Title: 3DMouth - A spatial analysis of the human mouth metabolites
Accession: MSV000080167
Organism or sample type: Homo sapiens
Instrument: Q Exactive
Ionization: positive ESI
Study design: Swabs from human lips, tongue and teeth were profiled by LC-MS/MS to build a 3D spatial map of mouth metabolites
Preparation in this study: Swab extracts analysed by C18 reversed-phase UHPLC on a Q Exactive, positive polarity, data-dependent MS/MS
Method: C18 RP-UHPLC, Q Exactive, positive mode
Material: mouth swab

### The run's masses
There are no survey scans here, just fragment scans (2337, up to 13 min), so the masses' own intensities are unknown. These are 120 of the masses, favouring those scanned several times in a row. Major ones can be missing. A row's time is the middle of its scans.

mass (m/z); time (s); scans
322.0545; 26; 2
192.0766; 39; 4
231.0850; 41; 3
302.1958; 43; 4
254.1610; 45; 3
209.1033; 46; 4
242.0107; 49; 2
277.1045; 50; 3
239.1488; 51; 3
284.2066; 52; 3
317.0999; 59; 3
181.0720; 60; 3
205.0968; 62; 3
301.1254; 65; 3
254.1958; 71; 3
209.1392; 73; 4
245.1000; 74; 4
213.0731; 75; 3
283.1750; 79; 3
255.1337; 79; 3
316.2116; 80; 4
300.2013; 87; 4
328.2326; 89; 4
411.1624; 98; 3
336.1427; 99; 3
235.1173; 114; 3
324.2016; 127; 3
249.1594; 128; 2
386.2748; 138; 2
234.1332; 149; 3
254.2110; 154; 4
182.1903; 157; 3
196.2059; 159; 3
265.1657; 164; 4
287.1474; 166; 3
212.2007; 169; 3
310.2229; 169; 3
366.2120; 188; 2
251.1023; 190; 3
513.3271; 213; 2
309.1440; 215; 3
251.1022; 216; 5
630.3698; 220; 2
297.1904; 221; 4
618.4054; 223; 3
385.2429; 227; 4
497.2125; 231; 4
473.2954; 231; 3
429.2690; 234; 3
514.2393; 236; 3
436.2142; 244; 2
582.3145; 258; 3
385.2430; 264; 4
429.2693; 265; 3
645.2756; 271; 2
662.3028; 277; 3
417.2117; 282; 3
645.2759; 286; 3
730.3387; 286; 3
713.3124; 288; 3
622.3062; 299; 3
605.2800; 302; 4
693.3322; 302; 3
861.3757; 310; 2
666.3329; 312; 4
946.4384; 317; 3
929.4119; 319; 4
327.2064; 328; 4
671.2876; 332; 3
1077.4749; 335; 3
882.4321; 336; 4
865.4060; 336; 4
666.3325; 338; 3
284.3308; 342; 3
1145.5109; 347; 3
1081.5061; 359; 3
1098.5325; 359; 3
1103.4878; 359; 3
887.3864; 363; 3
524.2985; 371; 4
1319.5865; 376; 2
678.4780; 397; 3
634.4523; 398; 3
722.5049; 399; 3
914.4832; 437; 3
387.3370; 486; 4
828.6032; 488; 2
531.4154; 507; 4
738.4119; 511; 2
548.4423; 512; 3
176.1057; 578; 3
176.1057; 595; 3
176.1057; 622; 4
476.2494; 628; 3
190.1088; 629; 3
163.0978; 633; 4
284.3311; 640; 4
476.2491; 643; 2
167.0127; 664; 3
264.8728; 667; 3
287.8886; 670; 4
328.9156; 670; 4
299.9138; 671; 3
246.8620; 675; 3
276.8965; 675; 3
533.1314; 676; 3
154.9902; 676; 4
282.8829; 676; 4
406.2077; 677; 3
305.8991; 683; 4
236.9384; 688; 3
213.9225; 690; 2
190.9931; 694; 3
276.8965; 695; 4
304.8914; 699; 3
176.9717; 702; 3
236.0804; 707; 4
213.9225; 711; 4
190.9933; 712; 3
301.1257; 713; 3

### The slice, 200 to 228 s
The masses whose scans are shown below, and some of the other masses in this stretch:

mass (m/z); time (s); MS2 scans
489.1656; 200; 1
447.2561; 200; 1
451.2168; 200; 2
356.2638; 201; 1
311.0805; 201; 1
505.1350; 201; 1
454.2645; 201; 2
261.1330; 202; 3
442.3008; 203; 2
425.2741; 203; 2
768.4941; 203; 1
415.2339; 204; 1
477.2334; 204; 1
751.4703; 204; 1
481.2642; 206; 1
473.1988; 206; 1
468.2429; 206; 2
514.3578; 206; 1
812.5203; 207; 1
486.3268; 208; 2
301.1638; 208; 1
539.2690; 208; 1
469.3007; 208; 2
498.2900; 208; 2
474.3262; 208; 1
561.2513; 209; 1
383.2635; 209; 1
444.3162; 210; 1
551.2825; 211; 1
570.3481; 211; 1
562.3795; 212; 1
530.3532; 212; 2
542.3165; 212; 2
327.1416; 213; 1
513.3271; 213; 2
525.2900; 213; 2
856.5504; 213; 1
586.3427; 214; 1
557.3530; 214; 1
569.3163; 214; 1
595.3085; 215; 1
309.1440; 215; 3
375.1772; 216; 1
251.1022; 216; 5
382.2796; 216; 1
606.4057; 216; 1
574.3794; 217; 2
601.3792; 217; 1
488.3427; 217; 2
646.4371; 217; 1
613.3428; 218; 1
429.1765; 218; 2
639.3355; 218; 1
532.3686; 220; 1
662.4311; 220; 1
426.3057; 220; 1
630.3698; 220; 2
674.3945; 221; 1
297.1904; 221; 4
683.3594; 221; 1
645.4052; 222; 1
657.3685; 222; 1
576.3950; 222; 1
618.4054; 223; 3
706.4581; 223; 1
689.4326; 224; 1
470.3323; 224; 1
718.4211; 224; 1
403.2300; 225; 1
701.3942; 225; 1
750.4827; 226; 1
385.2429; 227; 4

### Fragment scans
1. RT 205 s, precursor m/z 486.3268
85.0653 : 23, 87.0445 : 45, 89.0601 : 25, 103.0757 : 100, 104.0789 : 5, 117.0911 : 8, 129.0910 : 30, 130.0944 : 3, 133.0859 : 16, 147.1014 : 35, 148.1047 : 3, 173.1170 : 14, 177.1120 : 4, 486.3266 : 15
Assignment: [M+NH4]+ of C22H44O10; best candidate, uncertain: C=CCOCCOCCOCCOCCOCCOCCOCCOCCOCCOC. (p = 0.61). Class: Organooxygen compounds.
Peak formulas, by exact mass:
  486.3266 C22H48NO10+ (precursor)
  177.1120 C8H17O4+
  173.1170 C9H17O3+
  147.1014 C7H15O3+
  129.0910 C7H13O2+
  117.0911 C6H13O2+
  103.0757 C5H11O2+
  89.0601 C4H9O2+
  87.0445 C4H7O2+
  85.0653 C5H9O+
Ranked candidates for C22H44O10 [M+NH4]+:
  C=CCOCCOCCOCCOCCOCCOCCOCCOCCOCCOC: 0.61
  something else: 0.39

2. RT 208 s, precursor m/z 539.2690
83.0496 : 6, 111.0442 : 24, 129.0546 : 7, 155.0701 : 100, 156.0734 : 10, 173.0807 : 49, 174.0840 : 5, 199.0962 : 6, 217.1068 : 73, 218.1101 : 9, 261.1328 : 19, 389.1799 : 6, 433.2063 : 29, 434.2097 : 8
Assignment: Likely formula C24H42O13 ([M+H]+, ion C24H43O13+). (p = 0.99). Class: Carboxylic acids and derivatives.
Peak formulas, by exact mass:
  433.2063 C20H33O10+
  389.1799 C18H29O9+
  261.1328 C12H21O6+
  199.0962 C10H15O4+
  129.0546 C6H9O3+
  111.0442 C6H7O2+
  83.0496 C5H7O+
Ranked candidates for C24H42O13 [M+H]+:
  O=C(CCCCC(=O)OCCOCCOC(=O)CCCCC(=O)OCCOCCO)OCCOCCO (in silico): 0.13
  something else: 0.87

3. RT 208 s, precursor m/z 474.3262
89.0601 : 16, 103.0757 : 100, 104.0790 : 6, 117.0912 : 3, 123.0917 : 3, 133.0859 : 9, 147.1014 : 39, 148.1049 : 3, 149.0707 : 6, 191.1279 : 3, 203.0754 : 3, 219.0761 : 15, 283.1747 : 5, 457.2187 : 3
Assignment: Likely formula C21H44O10 ([M+NH4]+, ion C21H48NO10+). (p = 0.98). Class: Organooxygen compounds.
Peak formulas, by exact mass:
  283.1747 C12H27O7+
  147.1014 C7H15O3+
  103.0757 C5H11O2+
  89.0601 C4H9O2+

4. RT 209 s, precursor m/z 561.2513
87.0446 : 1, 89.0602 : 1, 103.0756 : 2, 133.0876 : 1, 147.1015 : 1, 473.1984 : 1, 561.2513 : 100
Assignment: Comes out with scan 2, and the two masses fit one molecule, C24H42O13, as [M+H]+ there and [M+Na]+ here. So this ion is probably C24H42NaO13+.
Peak formulas, by exact mass:
  561.2513 C24H42NaO13+ (precursor)
  473.1984 C20H34NaO11+ loss of C4H8O2
  147.1015 C7H15O3+
  103.0756 C5H11O2+
  89.0602 C4H9O2+
  87.0446 C4H7O2+

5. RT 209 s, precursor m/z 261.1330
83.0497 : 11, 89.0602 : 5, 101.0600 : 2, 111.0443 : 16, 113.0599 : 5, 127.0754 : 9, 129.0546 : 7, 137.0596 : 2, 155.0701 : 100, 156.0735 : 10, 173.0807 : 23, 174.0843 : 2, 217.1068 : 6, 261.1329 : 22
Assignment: The ion is C12H21O6+. May be an in-source fragment. (p = 0.94).
Peak formulas, by exact mass:
  261.1329 C12H21O6+ (precursor)
  129.0546 C6H9O3+
  127.0754 C7H11O2+
  113.0599 C6H9O2+
  111.0443 C6H7O2+
  89.0602 C4H9O2+
  83.0497 C5H7O+

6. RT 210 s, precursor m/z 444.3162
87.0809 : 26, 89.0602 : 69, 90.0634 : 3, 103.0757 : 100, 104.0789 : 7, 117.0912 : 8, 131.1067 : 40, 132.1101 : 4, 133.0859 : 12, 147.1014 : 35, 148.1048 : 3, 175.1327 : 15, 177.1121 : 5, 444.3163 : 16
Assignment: Likely formula C20H42O9 ([M+NH4]+, ion C20H46NO9+). (p = 1.00). Class: Organooxygen compounds.
Peak formulas, by exact mass:
  444.3163 C20H46NO9+ (precursor)
  177.1121 C8H17O4+
  175.1327 C9H19O3+
  147.1014 C7H15O3+
  131.1067 C7H15O2+
  117.0912 C6H13O2+
  103.0757 C5H11O2+
  89.0602 C4H9O2+
  87.0809 C5H11O+
Ranked candidates for C20H42O9 [M+NH4]+:
  CCCOCCOCCOCCOCCOCCOCCOCCOCCOC: 0.35
  COCCOCCOCCOCCOCCOCCOCCOCCOC(C)C: 0.08
  something else: 0.57

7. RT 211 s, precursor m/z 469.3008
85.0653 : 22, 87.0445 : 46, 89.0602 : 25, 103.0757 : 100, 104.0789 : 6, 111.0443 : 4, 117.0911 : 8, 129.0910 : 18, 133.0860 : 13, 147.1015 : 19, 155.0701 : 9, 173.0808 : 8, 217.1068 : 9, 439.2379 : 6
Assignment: Comes out with scan 1, and together they fit one molecule, C22H44O10, as [M+NH4]+ there and [M+H]+ here. So this ion is probably C22H45O10+.
Peak formulas, by exact mass:
  147.1015 C7H15O3+
  129.0910 C7H13O2+
  117.0911 C6H13O2+
  111.0443 C6H7O2+
  103.0757 C5H11O2+
  89.0602 C4H9O2+
  87.0445 C4H7O2+
  85.0653 C5H9O+

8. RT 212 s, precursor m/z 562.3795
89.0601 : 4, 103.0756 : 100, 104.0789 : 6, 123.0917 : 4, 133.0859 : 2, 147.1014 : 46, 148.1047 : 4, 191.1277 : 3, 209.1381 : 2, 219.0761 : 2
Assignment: Likely formula C25H52O12 ([M+NH4]+, ion C25H56NO12+). (p = 0.96). Class: Organooxygen compounds.
Peak formulas, by exact mass:
  147.1014 C7H15O3+
  103.0756 C5H11O2+
Ranked candidates for C25H52O12 [M+NH4]+:
  COCCOCCOCCOCCCOCCOCCOCCOCCOCCOCCOCCOC (in silico): 0.07
  CCOCCOCCOCCOCCOCCOCCOCCOCCOCCOCCOCCOC: 0.06
  something else: 0.87

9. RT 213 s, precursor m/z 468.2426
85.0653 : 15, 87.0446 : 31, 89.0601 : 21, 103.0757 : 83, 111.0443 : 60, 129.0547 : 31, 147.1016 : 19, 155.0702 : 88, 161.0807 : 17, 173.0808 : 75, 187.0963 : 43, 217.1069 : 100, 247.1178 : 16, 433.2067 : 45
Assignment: Likely formula C20H34O11 ([M+NH4]+, ion C20H38NO11+). (p = 0.96). Class: Carboxylic acids and derivatives.
Peak formulas, by exact mass:
  433.2067 C20H33O10+ loss of H2O + NH3
  247.1178 C11H19O6+
  187.0963 C9H15O4+
  161.0807 C7H13O4+
  147.1016 C7H15O3+
  129.0547 C6H9O3+
  111.0443 C6H7O2+
  103.0757 C5H11O2+
  89.0601 C4H9O2+
  87.0446 C4H7O2+
  85.0653 C5H9O+
Ranked candidates for C20H34O11 [M+NH4]+:
  O=C(O)CCCCC(=O)OCCOCCOCCOCCOC(=O)CCCCC(=O)O: 0.24
  something else: 0.76

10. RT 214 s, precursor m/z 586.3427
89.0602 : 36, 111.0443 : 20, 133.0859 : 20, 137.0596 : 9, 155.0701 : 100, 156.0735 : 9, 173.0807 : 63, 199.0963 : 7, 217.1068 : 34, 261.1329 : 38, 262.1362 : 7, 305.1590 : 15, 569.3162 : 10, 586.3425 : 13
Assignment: Likely formula C26H48O13 ([M+NH4]+, ion C26H52NO13+). (p = 0.92).
Peak formulas, by exact mass:
  586.3425 C26H52NO13+ (precursor)
  569.3162 C26H49O13+ loss of NH3
  305.1590 C14H25O7+
  261.1329 C12H21O6+
  199.0963 C10H15O4+
  137.0596 C8H9O2+
  111.0443 C6H7O2+
  89.0602 C4H9O2+

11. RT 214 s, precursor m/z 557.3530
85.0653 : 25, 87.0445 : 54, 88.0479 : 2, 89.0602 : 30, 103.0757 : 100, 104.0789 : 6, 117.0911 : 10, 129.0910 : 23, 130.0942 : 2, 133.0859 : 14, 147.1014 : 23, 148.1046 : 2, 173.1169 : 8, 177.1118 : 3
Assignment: [M+H]+ of C26H52O12; best candidate, uncertain: C=CCOCCOCCOCCOCCOCCOCCOCCOCCOCCOCCOCCOC. (p = 0.61). Class: Organooxygen compounds.
Peak formulas, by exact mass:
  173.1169 C9H17O3+
  147.1014 C7H15O3+
  129.0910 C7H13O2+
  117.0911 C6H13O2+
  103.0757 C5H11O2+
  89.0602 C4H9O2+
  87.0445 C4H7O2+
  85.0653 C5H9O+
Ranked candidates for C26H52O12 [M+H]+:
  C=CCOCCOCCOCCOCCOCCOCCOCCOCCOCCOCCOCCOC: 0.61
  COCCOCCOCCOCCOCCOCCOCCOCCOCCOCCOC1CCCCO1: 0.06
  C=COCCCOCCOCCOCCOCCOCCOCCOCCOCCOCCOCCOC: 0.03
  something else: 0.30

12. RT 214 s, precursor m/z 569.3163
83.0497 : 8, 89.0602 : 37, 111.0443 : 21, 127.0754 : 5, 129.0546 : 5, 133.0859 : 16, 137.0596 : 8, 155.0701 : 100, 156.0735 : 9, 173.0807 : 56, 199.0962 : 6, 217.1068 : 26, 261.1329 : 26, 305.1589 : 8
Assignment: Comes out with scan 10, and together they fit one molecule, C26H48O13, as [M+NH4]+ there and [M+H]+ here. The ion is then C26H49O13+.
Peak formulas, by exact mass:
  305.1589 C14H25O7+
  261.1329 C12H21O6+
  199.0962 C10H15O4+
  137.0596 C8H9O2+
  129.0546 C6H9O3+
  127.0754 C7H11O2+
  111.0443 C6H7O2+
  89.0602 C4H9O2+
  83.0497 C5H7O+

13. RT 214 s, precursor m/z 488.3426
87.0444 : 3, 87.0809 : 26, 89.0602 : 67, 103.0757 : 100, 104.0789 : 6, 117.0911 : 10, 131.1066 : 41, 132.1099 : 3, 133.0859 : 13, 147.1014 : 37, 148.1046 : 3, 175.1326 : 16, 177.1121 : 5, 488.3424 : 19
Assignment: Likely formula C22H46O10 ([M+NH4]+, ion C22H50NO10+). (p = 1.00). Class: Organooxygen compounds.
Peak formulas, by exact mass:
  488.3424 C22H50NO10+ (precursor)
  177.1121 C8H17O4+
  175.1326 C9H19O3+
  147.1014 C7H15O3+
  131.1066 C7H15O2+
  117.0911 C6H13O2+
  103.0757 C5H11O2+
  89.0602 C4H9O2+
  87.0809 C5H11O+
Ranked candidates for C22H46O10 [M+NH4]+:
  CCCOCCOCCOCCOCCOCCOCCOCCOCCOCCOC: 0.49
  COCCOCCOCCOCCOCCOCCOCCOCCOCCOC(C)C: 0.14
  something else: 0.37

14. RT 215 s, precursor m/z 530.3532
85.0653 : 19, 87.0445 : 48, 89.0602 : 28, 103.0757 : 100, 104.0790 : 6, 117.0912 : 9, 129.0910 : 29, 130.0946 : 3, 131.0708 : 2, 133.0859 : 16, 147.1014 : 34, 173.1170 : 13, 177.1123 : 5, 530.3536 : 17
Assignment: [M+NH4]+ of C24H48O11; best candidate, uncertain: C=CCOCCOCCOCCOCCOCCOCCOCCOCCOCCOCCOC. (p = 0.53). Class: Organooxygen compounds.
Peak formulas, by exact mass:
  530.3536 C24H52NO11+ (precursor)
  177.1123 C8H17O4+
  173.1170 C9H17O3+
  147.1014 C7H15O3+
  129.0910 C7H13O2+
  117.0912 C6H13O2+
  103.0757 C5H11O2+
  89.0602 C4H9O2+
  87.0445 C4H7O2+
  85.0653 C5H9O+
Ranked candidates for C24H48O11 [M+NH4]+:
  C=CCOCCOCCOCCOCCOCCOCCOCCOCCOCCOCCOC: 0.53
  C=COCCCOCCOCCOCCOCCOCCOCCOCCOCCOCCOC: 0.03
  something else: 0.44

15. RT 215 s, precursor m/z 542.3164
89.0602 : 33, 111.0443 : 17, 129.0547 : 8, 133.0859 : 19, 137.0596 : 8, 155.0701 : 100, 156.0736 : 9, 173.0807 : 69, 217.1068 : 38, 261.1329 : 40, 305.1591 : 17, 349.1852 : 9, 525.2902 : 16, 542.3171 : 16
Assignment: Likely formula C24H44O12 ([M+NH4]+, ion C24H48NO12+). (p = 0.93). Class: Carboxylic acids and derivatives.
Peak formulas, by exact mass:
  542.3171 C24H48NO12+ (precursor)
  525.2902 C24H45O12+ loss of NH3
  349.1852 C16H29O8+
  305.1591 C14H25O7+
  261.1329 C12H21O6+
  137.0596 C8H9O2+
  129.0547 C6H9O3+
  111.0443 C6H7O2+
  89.0602 C4H9O2+

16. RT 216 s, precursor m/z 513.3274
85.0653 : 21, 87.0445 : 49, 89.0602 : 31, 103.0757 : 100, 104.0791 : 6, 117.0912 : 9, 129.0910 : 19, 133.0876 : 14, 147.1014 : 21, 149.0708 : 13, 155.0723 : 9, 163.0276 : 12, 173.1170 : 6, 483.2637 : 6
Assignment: Comes out with scan 14, and together they fit one molecule, C24H48O11, as [M+NH4]+ there and [M+H]+ here. So this ion is probably C24H49O11+.
Peak formulas, by exact mass:
  173.1170 C9H17O3+
  147.1014 C7H15O3+
  129.0910 C7H13O2+
  117.0912 C6H13O2+
  103.0757 C5H11O2+
  89.0602 C4H9O2+
  87.0445 C4H7O2+
  85.0653 C5H9O+
Ranked candidates for C24H48O11 [M+H]+:
  C=CCOCCOCCOCCOCCOCCOCCOCCOCCOCCOCCOC: 0.14
  something else: 0.86

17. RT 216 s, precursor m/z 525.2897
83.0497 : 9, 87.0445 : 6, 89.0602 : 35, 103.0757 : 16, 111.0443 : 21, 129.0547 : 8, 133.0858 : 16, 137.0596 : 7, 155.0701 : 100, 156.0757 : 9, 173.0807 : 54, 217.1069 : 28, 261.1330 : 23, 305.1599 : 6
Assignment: Appears at about the same time as scan 15, and the two masses fit one molecule, C24H44O12, as [M+NH4]+ there and [M+H]+ here. The ion is then C24H45O12+.
Peak formulas, by exact mass:
  305.1599 C14H25O7+
  261.1330 C12H21O6+
  137.0596 C8H9O2+
  129.0547 C6H9O3+
  111.0443 C6H7O2+
  103.0757 C5H11O2+
  89.0602 C4H9O2+
  87.0445 C4H7O2+
  83.0497 C5H7O+

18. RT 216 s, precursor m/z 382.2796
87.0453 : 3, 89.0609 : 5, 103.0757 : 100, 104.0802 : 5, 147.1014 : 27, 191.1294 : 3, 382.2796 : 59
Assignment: The ion is C18H40NO7+. (p = 0.92). Class: Organooxygen compounds.
Peak formulas, by exact mass:
  382.2796 C18H40NO7+ (precursor)
  147.1014 C7H15O3+
  103.0757 C5H11O2+
  89.0609 C4H9O2+
Ranked candidates for C18H36O7 [M+NH4]+:
  C=CCCCOCCOCCOCCOCCOCCOCCOC: 0.17
  something else: 0.83

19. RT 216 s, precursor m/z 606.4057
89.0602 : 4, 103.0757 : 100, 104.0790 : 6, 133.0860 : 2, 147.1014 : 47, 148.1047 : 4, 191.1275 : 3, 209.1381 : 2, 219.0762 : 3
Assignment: Likely formula C27H56O13 ([M+NH4]+, ion C27H60NO13+). (p = 0.96). Class: Organooxygen compounds.
Peak formulas, by exact mass:
  147.1014 C7H15O3+
  103.0757 C5H11O2+
  89.0602 C4H9O2+

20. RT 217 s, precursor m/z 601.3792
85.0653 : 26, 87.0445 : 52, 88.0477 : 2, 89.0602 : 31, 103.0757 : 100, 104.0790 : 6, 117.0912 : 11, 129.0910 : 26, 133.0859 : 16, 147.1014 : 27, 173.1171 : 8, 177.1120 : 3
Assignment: The ion is C28H57O13+. (p = 1.00).
Peak formulas, by exact mass:
  173.1171 C9H17O3+
  147.1014 C7H15O3+
  129.0910 C7H13O2+
  117.0912 C6H13O2+
  103.0757 C5H11O2+
  89.0602 C4H9O2+
  87.0445 C4H7O2+
  85.0653 C5H9O+

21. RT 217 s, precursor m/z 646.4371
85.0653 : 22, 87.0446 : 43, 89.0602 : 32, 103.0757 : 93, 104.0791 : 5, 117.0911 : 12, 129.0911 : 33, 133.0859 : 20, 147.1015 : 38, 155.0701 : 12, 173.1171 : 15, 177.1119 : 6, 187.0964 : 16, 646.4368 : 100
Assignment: Likely formula C30H60O13 ([M+NH4]+, ion C30H64NO13+). (p = 0.92). Class: Organooxygen compounds.
Peak formulas, by exact mass:
  646.4368 C30H64NO13+ (precursor)
  187.0964 C9H15O4+
  177.1119 C8H17O4+
  173.1171 C9H17O3+
  147.1015 C7H15O3+
  129.0911 C7H13O2+
  117.0911 C6H13O2+
  103.0757 C5H11O2+
  89.0602 C4H9O2+
  87.0446 C4H7O2+
  85.0653 C5H9O+
Ranked candidates for C30H60O13 [M+NH4]+:
  C=CCOCCOCCOCCOCCOCCOCCOCCOCCOCCOCCOCCOCCOC(C)C: 0.36
  COCCOCCOCCOCCOCCOCCOCCOCCOCCOCCOCCOCCC(=O)C(C)(C)C: 0.03
  C=CCOCCOCCOCCOCCOCCOCCOCCOCCOCCOCCOCCOCCOCCC (in silico): 0.03
  something else: 0.58

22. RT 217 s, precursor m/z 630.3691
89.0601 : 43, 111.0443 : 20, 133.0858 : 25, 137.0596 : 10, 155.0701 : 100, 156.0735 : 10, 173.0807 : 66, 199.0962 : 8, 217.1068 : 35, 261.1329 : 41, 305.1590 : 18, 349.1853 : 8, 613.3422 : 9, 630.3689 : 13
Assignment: Likely formula C28H52O14 ([M+NH4]+, ion C28H56NO14+). (p = 0.92).
Peak formulas, by exact mass:
  630.3689 C28H56NO14+ (precursor)
  613.3422 C28H53O14+ loss of NH3
  349.1853 C16H29O8+
  305.1590 C14H25O7+
  261.1329 C12H21O6+
  199.0962 C10H15O4+
  137.0596 C8H9O2+
  111.0443 C6H7O2+
  89.0601 C4H9O2+

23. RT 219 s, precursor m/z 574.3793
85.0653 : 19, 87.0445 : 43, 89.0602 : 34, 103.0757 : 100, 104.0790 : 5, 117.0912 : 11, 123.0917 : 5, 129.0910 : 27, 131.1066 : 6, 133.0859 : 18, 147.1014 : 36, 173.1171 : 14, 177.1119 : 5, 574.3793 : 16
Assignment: Appears at about the same time as scan 11, and together they fit one molecule, C26H52O12, as [M+H]+ there and [M+NH4]+ here. The ion is then C26H56NO12+.
Peak formulas, by exact mass:
  574.3793 C26H56NO12+ (precursor)
  177.1119 C8H17O4+
  173.1171 C9H17O3+
  147.1014 C7H15O3+
  131.1066 C7H15O2+
  129.0910 C7H13O2+
  117.0912 C6H13O2+
  103.0757 C5H11O2+
  89.0602 C4H9O2+
  87.0445 C4H7O2+
  85.0653 C5H9O+
Ranked candidates for C26H52O12 [M+NH4]+:
  C=CCOCCOCCOCCOCCOCCOCCOCCOCCOCCOCCOCCOC: 0.50
  COCCOCCOCCOCCOCCOCCOCCOCCOCCOCCOC1CCCCO1: 0.06
  COCCOCCOCCOCCOCCOCCOCCOCCOCCOCCC(=O)OC(C)(C)C: 0.05
  something else: 0.39

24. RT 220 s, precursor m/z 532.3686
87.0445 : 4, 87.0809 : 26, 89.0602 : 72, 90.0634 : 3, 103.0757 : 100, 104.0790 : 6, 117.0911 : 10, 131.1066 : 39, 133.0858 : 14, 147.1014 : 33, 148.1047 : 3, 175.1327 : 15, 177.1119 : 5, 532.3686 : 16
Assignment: Likely formula C24H50O11 ([M+NH4]+, ion C24H54NO11+). (p = 1.00). Class: Organooxygen compounds.
Peak formulas, by exact mass:
  532.3686 C24H54NO11+ (precursor)
  177.1119 C8H17O4+
  175.1327 C9H19O3+
  147.1014 C7H15O3+
  131.1066 C7H15O2+
  117.0911 C6H13O2+
  103.0757 C5H11O2+
  89.0602 C4H9O2+
  87.0809 C5H11O+

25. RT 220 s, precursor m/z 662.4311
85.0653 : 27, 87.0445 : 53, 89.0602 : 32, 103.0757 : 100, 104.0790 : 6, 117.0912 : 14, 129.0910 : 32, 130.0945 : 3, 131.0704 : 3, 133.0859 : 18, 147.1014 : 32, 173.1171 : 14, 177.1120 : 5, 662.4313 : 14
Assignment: Likely formula C30H60O14 ([M+NH4]+, ion C30H64NO14+). (p = 0.97). Class: Organooxygen compounds.
Peak formulas, by exact mass:
  662.4313 C30H64NO14+ (precursor)
  177.1120 C8H17O4+
  173.1171 C9H17O3+
  147.1014 C7H15O3+
  129.0910 C7H13O2+
  117.0912 C6H13O2+
  103.0757 C5H11O2+
  89.0602 C4H9O2+
  87.0445 C4H7O2+
  85.0653 C5H9O+

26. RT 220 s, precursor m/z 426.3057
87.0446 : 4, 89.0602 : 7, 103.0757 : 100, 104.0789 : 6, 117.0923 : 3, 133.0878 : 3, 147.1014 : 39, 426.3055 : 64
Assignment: The ion is C20H44NO8+. (p = 0.96).
Peak formulas, by exact mass:
  426.3055 C20H44NO8+ (precursor)
  147.1014 C7H15O3+
  103.0757 C5H11O2+
  89.0602 C4H9O2+
  87.0446 C4H7O2+

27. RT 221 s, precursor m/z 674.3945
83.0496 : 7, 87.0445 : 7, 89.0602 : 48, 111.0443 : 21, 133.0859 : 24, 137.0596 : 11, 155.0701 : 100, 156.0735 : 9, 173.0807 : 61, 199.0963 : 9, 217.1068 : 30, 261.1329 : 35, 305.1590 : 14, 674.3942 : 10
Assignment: Likely formula C30H56O15 ([M+NH4]+, ion C30H60NO15+). (p = 0.93).
Peak formulas, by exact mass:
  674.3942 C30H60NO15+ (precursor)
  305.1590 C14H25O7+
  261.1329 C12H21O6+
  199.0963 C10H15O4+
  137.0596 C8H9O2+
  111.0443 C6H7O2+
  89.0602 C4H9O2+
  87.0445 C4H7O2+
  83.0496 C5H7O+

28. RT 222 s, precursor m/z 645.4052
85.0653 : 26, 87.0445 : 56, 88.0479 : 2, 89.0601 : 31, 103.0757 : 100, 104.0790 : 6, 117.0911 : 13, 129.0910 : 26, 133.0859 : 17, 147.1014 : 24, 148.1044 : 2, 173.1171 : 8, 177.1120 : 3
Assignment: Appears at about the same time as scan 25, and the two masses fit one molecule, C30H60O14, as [M+NH4]+ there and [M+H]+ here. The ion is then C30H61O14+.
Peak formulas, by exact mass:
  173.1171 C9H17O3+
  147.1014 C7H15O3+
  129.0910 C7H13O2+
  117.0911 C6H13O2+
  103.0757 C5H11O2+
  89.0601 C4H9O2+
  87.0445 C4H7O2+
  85.0653 C5H9O+

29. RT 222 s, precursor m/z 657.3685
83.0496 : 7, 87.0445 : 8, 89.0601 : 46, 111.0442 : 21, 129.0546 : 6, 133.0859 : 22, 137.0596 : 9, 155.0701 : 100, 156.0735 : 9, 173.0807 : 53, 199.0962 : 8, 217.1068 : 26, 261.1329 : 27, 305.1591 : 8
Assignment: Elutes with scan 27, and the two masses fit one molecule, C30H56O15, as [M+NH4]+ there and [M+H]+ here. So this ion is probably C30H57O15+.
Peak formulas, by exact mass:
  305.1591 C14H25O7+
  261.1329 C12H21O6+
  199.0962 C10H15O4+
  137.0596 C8H9O2+
  129.0546 C6H9O3+
  111.0442 C6H7O2+
  89.0601 C4H9O2+
  87.0445 C4H7O2+
  83.0496 C5H7O+

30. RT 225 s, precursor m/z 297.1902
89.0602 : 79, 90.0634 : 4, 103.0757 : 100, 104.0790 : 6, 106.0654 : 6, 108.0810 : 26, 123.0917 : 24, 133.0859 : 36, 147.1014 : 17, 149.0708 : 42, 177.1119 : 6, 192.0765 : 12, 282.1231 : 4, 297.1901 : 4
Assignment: Likely formula C13H28O7 ([M+H]+, ion C13H29O7+). (p = 0.97). Class: Organooxygen compounds.
Peak formulas, by exact mass:
  297.1901 C13H29O7+ (precursor)
  177.1119 C8H17O4+
  147.1014 C7H15O3+
  103.0757 C5H11O2+
  89.0602 C4H9O2+
Ranked candidates for C13H28O7 [M+H]+:
  hexaethylene glycol monomethyl ether, COCCOCCOCCOCCOCCOCCO: 0.55
  something else: 0.45

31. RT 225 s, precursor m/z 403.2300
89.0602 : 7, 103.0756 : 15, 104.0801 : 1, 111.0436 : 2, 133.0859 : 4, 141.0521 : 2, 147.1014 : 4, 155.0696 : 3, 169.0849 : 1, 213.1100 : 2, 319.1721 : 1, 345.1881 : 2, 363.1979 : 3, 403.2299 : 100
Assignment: Likely formula C18H36O8 ([M+Na]+, ion C18H36NaO8+). (p = 0.90). Class: Organooxygen compounds.
Peak formulas, by exact mass:
  403.2299 C18H36NaO8+ (precursor)
  363.1979 C15H32NaO8+ loss of C3H4
  345.1881 C15H30NaO7+ loss of C3H6O
  319.1721 C13H28NaO7+ loss of C5H8O
  213.1100 C9H18NaO4+
  169.0849 C7H14NaO3+
  147.1014 C7H15O3+
  141.0521 C5H10NaO3+
  111.0436 C6H7O2+
  103.0756 C5H11O2+
  89.0602 C4H9O2+

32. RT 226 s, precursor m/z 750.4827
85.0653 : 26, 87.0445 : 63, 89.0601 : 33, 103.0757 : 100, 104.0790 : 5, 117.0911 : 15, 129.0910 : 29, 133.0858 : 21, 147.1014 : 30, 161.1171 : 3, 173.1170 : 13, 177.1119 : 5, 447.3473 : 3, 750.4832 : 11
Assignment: Likely formula C34H68O16 ([M+NH4]+, ion C34H72NO16+). (p = 0.98). Class: Organooxygen compounds.
Peak formulas, by exact mass:
  750.4832 C34H72NO16+ (precursor)
  177.1119 C8H17O4+
  173.1170 C9H17O3+
  147.1014 C7H15O3+
  129.0910 C7H13O2+
  117.0911 C6H13O2+
  103.0757 C5H11O2+
  89.0601 C4H9O2+
  87.0445 C4H7O2+
  85.0653 C5H9O+
Ranked candidates for C34H68O16 [M+NH4]+:
  C=CCOCCOCCOCCOCCOCCOCCOCCOCCOCCOCCOCCOCCOCCOCCOCCOC: 0.44
  C=C(C)OCCOCCOCCOCCOCCOCCOCCOCCOCCOCCOCCOCCOCCOCCOCCOC (in silico): 0.03
  C=COCCCOCCOCCOCCOCCOCCOCCOCCOCCOCCOCCOCCOCCOCCOCCOC: 0.03
  COCCOCCOCCOCCOCCOCCOCCOCCOCCOCCOCCOCCOCCOCCOC1CCCCO1 (in silico): 0.03
  something else: 0.47

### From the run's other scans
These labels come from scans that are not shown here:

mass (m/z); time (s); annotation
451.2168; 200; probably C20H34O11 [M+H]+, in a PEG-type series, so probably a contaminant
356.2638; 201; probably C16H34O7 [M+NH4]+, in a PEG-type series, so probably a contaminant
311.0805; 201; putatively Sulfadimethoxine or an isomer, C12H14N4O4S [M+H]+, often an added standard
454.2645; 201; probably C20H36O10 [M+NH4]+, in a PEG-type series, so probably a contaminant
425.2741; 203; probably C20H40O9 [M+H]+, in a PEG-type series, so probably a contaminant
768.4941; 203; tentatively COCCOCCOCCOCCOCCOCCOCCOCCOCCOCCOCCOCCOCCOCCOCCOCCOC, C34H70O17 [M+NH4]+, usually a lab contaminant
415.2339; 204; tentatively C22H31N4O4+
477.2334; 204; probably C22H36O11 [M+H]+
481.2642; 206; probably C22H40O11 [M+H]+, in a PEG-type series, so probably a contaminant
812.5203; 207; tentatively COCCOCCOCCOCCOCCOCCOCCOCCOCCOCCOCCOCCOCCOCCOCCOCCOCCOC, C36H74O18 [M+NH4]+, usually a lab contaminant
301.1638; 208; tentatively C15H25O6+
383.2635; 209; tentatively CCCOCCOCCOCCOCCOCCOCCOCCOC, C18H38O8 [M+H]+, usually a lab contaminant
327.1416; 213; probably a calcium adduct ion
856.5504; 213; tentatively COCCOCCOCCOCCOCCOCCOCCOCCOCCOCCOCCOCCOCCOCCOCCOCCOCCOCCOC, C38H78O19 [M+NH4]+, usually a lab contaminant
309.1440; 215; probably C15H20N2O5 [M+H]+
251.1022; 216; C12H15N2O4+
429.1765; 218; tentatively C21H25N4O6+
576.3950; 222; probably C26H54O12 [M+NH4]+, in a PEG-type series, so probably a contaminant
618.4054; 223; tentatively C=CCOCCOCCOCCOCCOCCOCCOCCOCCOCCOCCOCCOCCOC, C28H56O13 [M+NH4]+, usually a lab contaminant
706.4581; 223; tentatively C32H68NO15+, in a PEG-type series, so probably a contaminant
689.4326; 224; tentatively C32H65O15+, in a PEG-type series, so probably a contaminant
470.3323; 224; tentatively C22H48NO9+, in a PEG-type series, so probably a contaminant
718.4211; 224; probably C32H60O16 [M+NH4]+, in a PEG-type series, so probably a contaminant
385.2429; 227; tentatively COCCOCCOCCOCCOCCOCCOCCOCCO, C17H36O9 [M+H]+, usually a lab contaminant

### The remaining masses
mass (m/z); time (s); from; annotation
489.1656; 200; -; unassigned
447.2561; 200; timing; probably [M+Na]+ of the molecule that gives 425.2741 (C20H40O9), in a PEG-type series, so probably a contaminant
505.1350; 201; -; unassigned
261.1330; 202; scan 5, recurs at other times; probably C12H21O6+ (perhaps background, or a peak's tail)
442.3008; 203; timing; probably [M+NH4]+ of the molecule that gives 425.2741 (C20H40O9), in a PEG-type series, so probably a contaminant
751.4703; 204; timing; probably [M+H]+ of the molecule that gives 768.4941 (C34H70O17), usually a lab contaminant
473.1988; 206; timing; probably [M+Na]+ of the molecule that gives 468.2429 (C20H34O11)
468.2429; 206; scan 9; probably C20H34O11 [M+NH4]+
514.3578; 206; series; probably a PEG-type polymer or detergent, in a series 44.026 Da apart in neutral mass
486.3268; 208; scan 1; tentatively C=CCOCCOCCOCCOCCOCCOCCOCCOCCOCCOC, C22H44O10 [M+NH4]+, usually a lab contaminant
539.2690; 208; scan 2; probably C24H42O13 [M+H]+, in a PEG-type series, so probably a contaminant
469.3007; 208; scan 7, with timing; probably [M+H]+ of the molecule that gives 486.3268 (tentatively C=CCOCCOCCOCCOCCOCCOCCOCCOCCOCCOC), usually a lab contaminant
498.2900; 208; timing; probably [M+NH4]+ of the molecule that gives 481.2642 (C22H40O11), in a PEG-type series, so probably a contaminant
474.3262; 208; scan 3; probably C21H44O10 [M+NH4]+, in a PEG-type series, so probably a contaminant
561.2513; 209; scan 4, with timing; probably [M+Na]+ of the molecule that gives 539.2690 (C24H42O13), in a PEG-type series, so probably a contaminant
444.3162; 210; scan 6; probably C20H42O9 [M+NH4]+, in a PEG-type series, so probably a contaminant
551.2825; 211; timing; probably [M+K]+ of the molecule that gives 530.3532 (tentatively C=CCOCCOCCOCCOCCOCCOCCOCCOCCOCCOCCOC), usually a lab contaminant
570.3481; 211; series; probably a PEG-type polymer or detergent, in a series 44.026 Da apart in neutral mass
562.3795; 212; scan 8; probably C25H52O12 [M+NH4]+, in a PEG-type series, so probably a contaminant
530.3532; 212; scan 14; tentatively C=CCOCCOCCOCCOCCOCCOCCOCCOCCOCCOCCOC, C24H48O11 [M+NH4]+, usually a lab contaminant
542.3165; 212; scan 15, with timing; probably [M+NH4]+ of the molecule that gives 525.2900 (C24H44O12), in a PEG-type series, so probably a contaminant
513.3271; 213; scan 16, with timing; probably [M+H]+ of the molecule that gives 530.3532 (tentatively C=CCOCCOCCOCCOCCOCCOCCOCCOCCOCCOCCOC), usually a lab contaminant
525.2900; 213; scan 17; probably C24H44O12 [M+H]+, in a PEG-type series, so probably a contaminant
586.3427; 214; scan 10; probably C26H48O13 [M+NH4]+, in a PEG-type series, so probably a contaminant
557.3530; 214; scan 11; tentatively C=CCOCCOCCOCCOCCOCCOCCOCCOCCOCCOCCOCCOC, C26H52O12 [M+H]+, usually a lab contaminant
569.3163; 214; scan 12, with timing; probably [M+H]+ of the molecule that gives 586.3427 (C26H48O13), in a PEG-type series, so probably a contaminant
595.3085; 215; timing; probably [M+K]+ of the molecule that gives 557.3530 (tentatively C=CCOCCOCCOCCOCCOCCOCCOCCOCCOCCOCCOCCOC), usually a lab contaminant
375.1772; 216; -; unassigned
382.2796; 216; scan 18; C18H40NO7+, in a PEG-type series, so probably a contaminant
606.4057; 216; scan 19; probably C27H56O13 [M+NH4]+, in a PEG-type series, so probably a contaminant
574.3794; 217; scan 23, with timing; probably [M+NH4]+ of the molecule that gives 557.3530 (tentatively C=CCOCCOCCOCCOCCOCCOCCOCCOCCOCCOCCOCCOC), usually a lab contaminant
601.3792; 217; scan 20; C28H57O13+, in a PEG-type series, so probably a contaminant
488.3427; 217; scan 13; probably C22H46O10 [M+NH4]+, in a PEG-type series, so probably a contaminant
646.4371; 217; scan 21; probably C30H60O13 [M+NH4]+, in a PEG-type series, so probably a contaminant
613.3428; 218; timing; probably [M+H]+ of the molecule that gives 630.3698 (C28H52O14), in a PEG-type series, so probably a contaminant
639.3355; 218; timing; probably [M+K]+ of the molecule that gives 618.4054 (tentatively C=CCOCCOCCOCCOCCOCCOCCOCCOCCOCCOCCOCCOCCOC), usually a lab contaminant
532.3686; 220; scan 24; probably C24H50O11 [M+NH4]+, in a PEG-type series, so probably a contaminant
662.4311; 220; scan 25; probably C30H60O14 [M+NH4]+, in a PEG-type series, so probably a contaminant
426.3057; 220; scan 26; C20H44NO8+, in a PEG-type series, so probably a contaminant
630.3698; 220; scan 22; probably C28H52O14 [M+NH4]+, in a PEG-type series, so probably a contaminant
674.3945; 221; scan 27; probably C30H56O15 [M+NH4]+, in a PEG-type series, so probably a contaminant
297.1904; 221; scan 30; probably C13H28O7 [M+H]+
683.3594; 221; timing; probably [M+K]+ of the molecule that gives 662.4311 (C30H60O14), in a PEG-type series, so probably a contaminant
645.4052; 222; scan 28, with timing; probably [M+H]+ of the molecule that gives 662.4311 (C30H60O14), in a PEG-type series, so probably a contaminant
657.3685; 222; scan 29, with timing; probably [M+H]+ of the molecule that gives 674.3945 (C30H56O15), in a PEG-type series, so probably a contaminant
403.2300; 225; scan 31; probably C18H36O8 [M+Na]+
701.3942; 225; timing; probably [M+H]+ of the molecule that gives 718.4211 (C32H60O16), in a PEG-type series, so probably a contaminant
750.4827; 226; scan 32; probably C34H68O16 [M+NH4]+, in a PEG-type series, so probably a contaminant

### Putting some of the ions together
- At 203 s, 3 masses probably come from one molecule, C20H40O9, in a PEG-type series, so probably a contaminant: 425.2741 [M+H]+, 447.2561 [M+Na]+ and 442.3008 [M+NH4]+.
- At 203 s, 2 masses probably come from one molecule, tentatively COCCOCCOCCOCCOCCOCCOCCOCCOCCOCCOCCOCCOCCOCCOCCOCCOC (C34H70O17), usually a lab contaminant: 768.4941 [M+NH4]+ and 751.4703 [M+H]+.
- At 206 s, 2 masses probably come from one molecule, C22H40O11, in a PEG-type series, so probably a contaminant: 481.2642 [M+H]+ and 498.2900 [M+NH4]+.
- At 206 s, 2 masses probably come from one molecule, C20H34O11: 468.2429 [M+NH4]+ and 473.1988 [M+Na]+.
- At 208 s, 2 masses probably come from one molecule, tentatively C=CCOCCOCCOCCOCCOCCOCCOCCOCCOCCOC (C22H44O10), usually a lab contaminant: 486.3268 [M+NH4]+ and 469.3007 [M+H]+.
- At 208 s, 2 masses probably come from one molecule, C24H42O13, in a PEG-type series, so probably a contaminant: 539.2690 [M+H]+ and 561.2513 [M+Na]+.
- At 212 s, 3 masses probably come from one molecule, tentatively C=CCOCCOCCOCCOCCOCCOCCOCCOCCOCCOCCOC (C24H48O11), usually a lab contaminant: 530.3532 [M+NH4]+, 513.3271 [M+H]+ and 551.2825 [M+K]+.
- At 213 s, 2 masses probably come from one molecule, C24H44O12, in a PEG-type series, so probably a contaminant: 525.2900 [M+H]+ and 542.3165 [M+NH4]+.
- At 214 s, 2 masses probably come from one molecule, C26H48O13, in a PEG-type series, so probably a contaminant: 586.3427 [M+NH4]+ and 569.3163 [M+H]+.
- At 214 s, 3 masses probably come from one molecule, tentatively C=CCOCCOCCOCCOCCOCCOCCOCCOCCOCCOCCOCCOC (C26H52O12), usually a lab contaminant: 557.3530 [M+H]+, 574.3794 [M+NH4]+ and 595.3085 [M+K]+.
- At 220 s, 3 masses probably come from one molecule, C30H60O14, in a PEG-type series, so probably a contaminant: 662.4311 [M+NH4]+, 645.4052 [M+H]+ and 683.3594 [M+K]+.
- At 220 s, 2 masses probably come from one molecule, C28H52O14, in a PEG-type series, so probably a contaminant: 630.3698 [M+NH4]+ and 613.3428 [M+H]+.
- At 221 s, 2 masses probably come from one molecule, C30H56O15, in a PEG-type series, so probably a contaminant: 674.3945 [M+NH4]+ and 657.3685 [M+H]+.
- At 223 s, 2 masses probably come from one molecule, tentatively C=CCOCCOCCOCCOCCOCCOCCOCCOCCOCCOCCOCCOCCOC (C28H56O13), usually a lab contaminant: 618.4054 [M+NH4]+ and 639.3355 [M+K]+.
- At 224 s, 2 masses probably come from one molecule, C32H60O16, in a PEG-type series, so probably a contaminant: 718.4211 [M+NH4]+ and 701.3942 [M+H]+.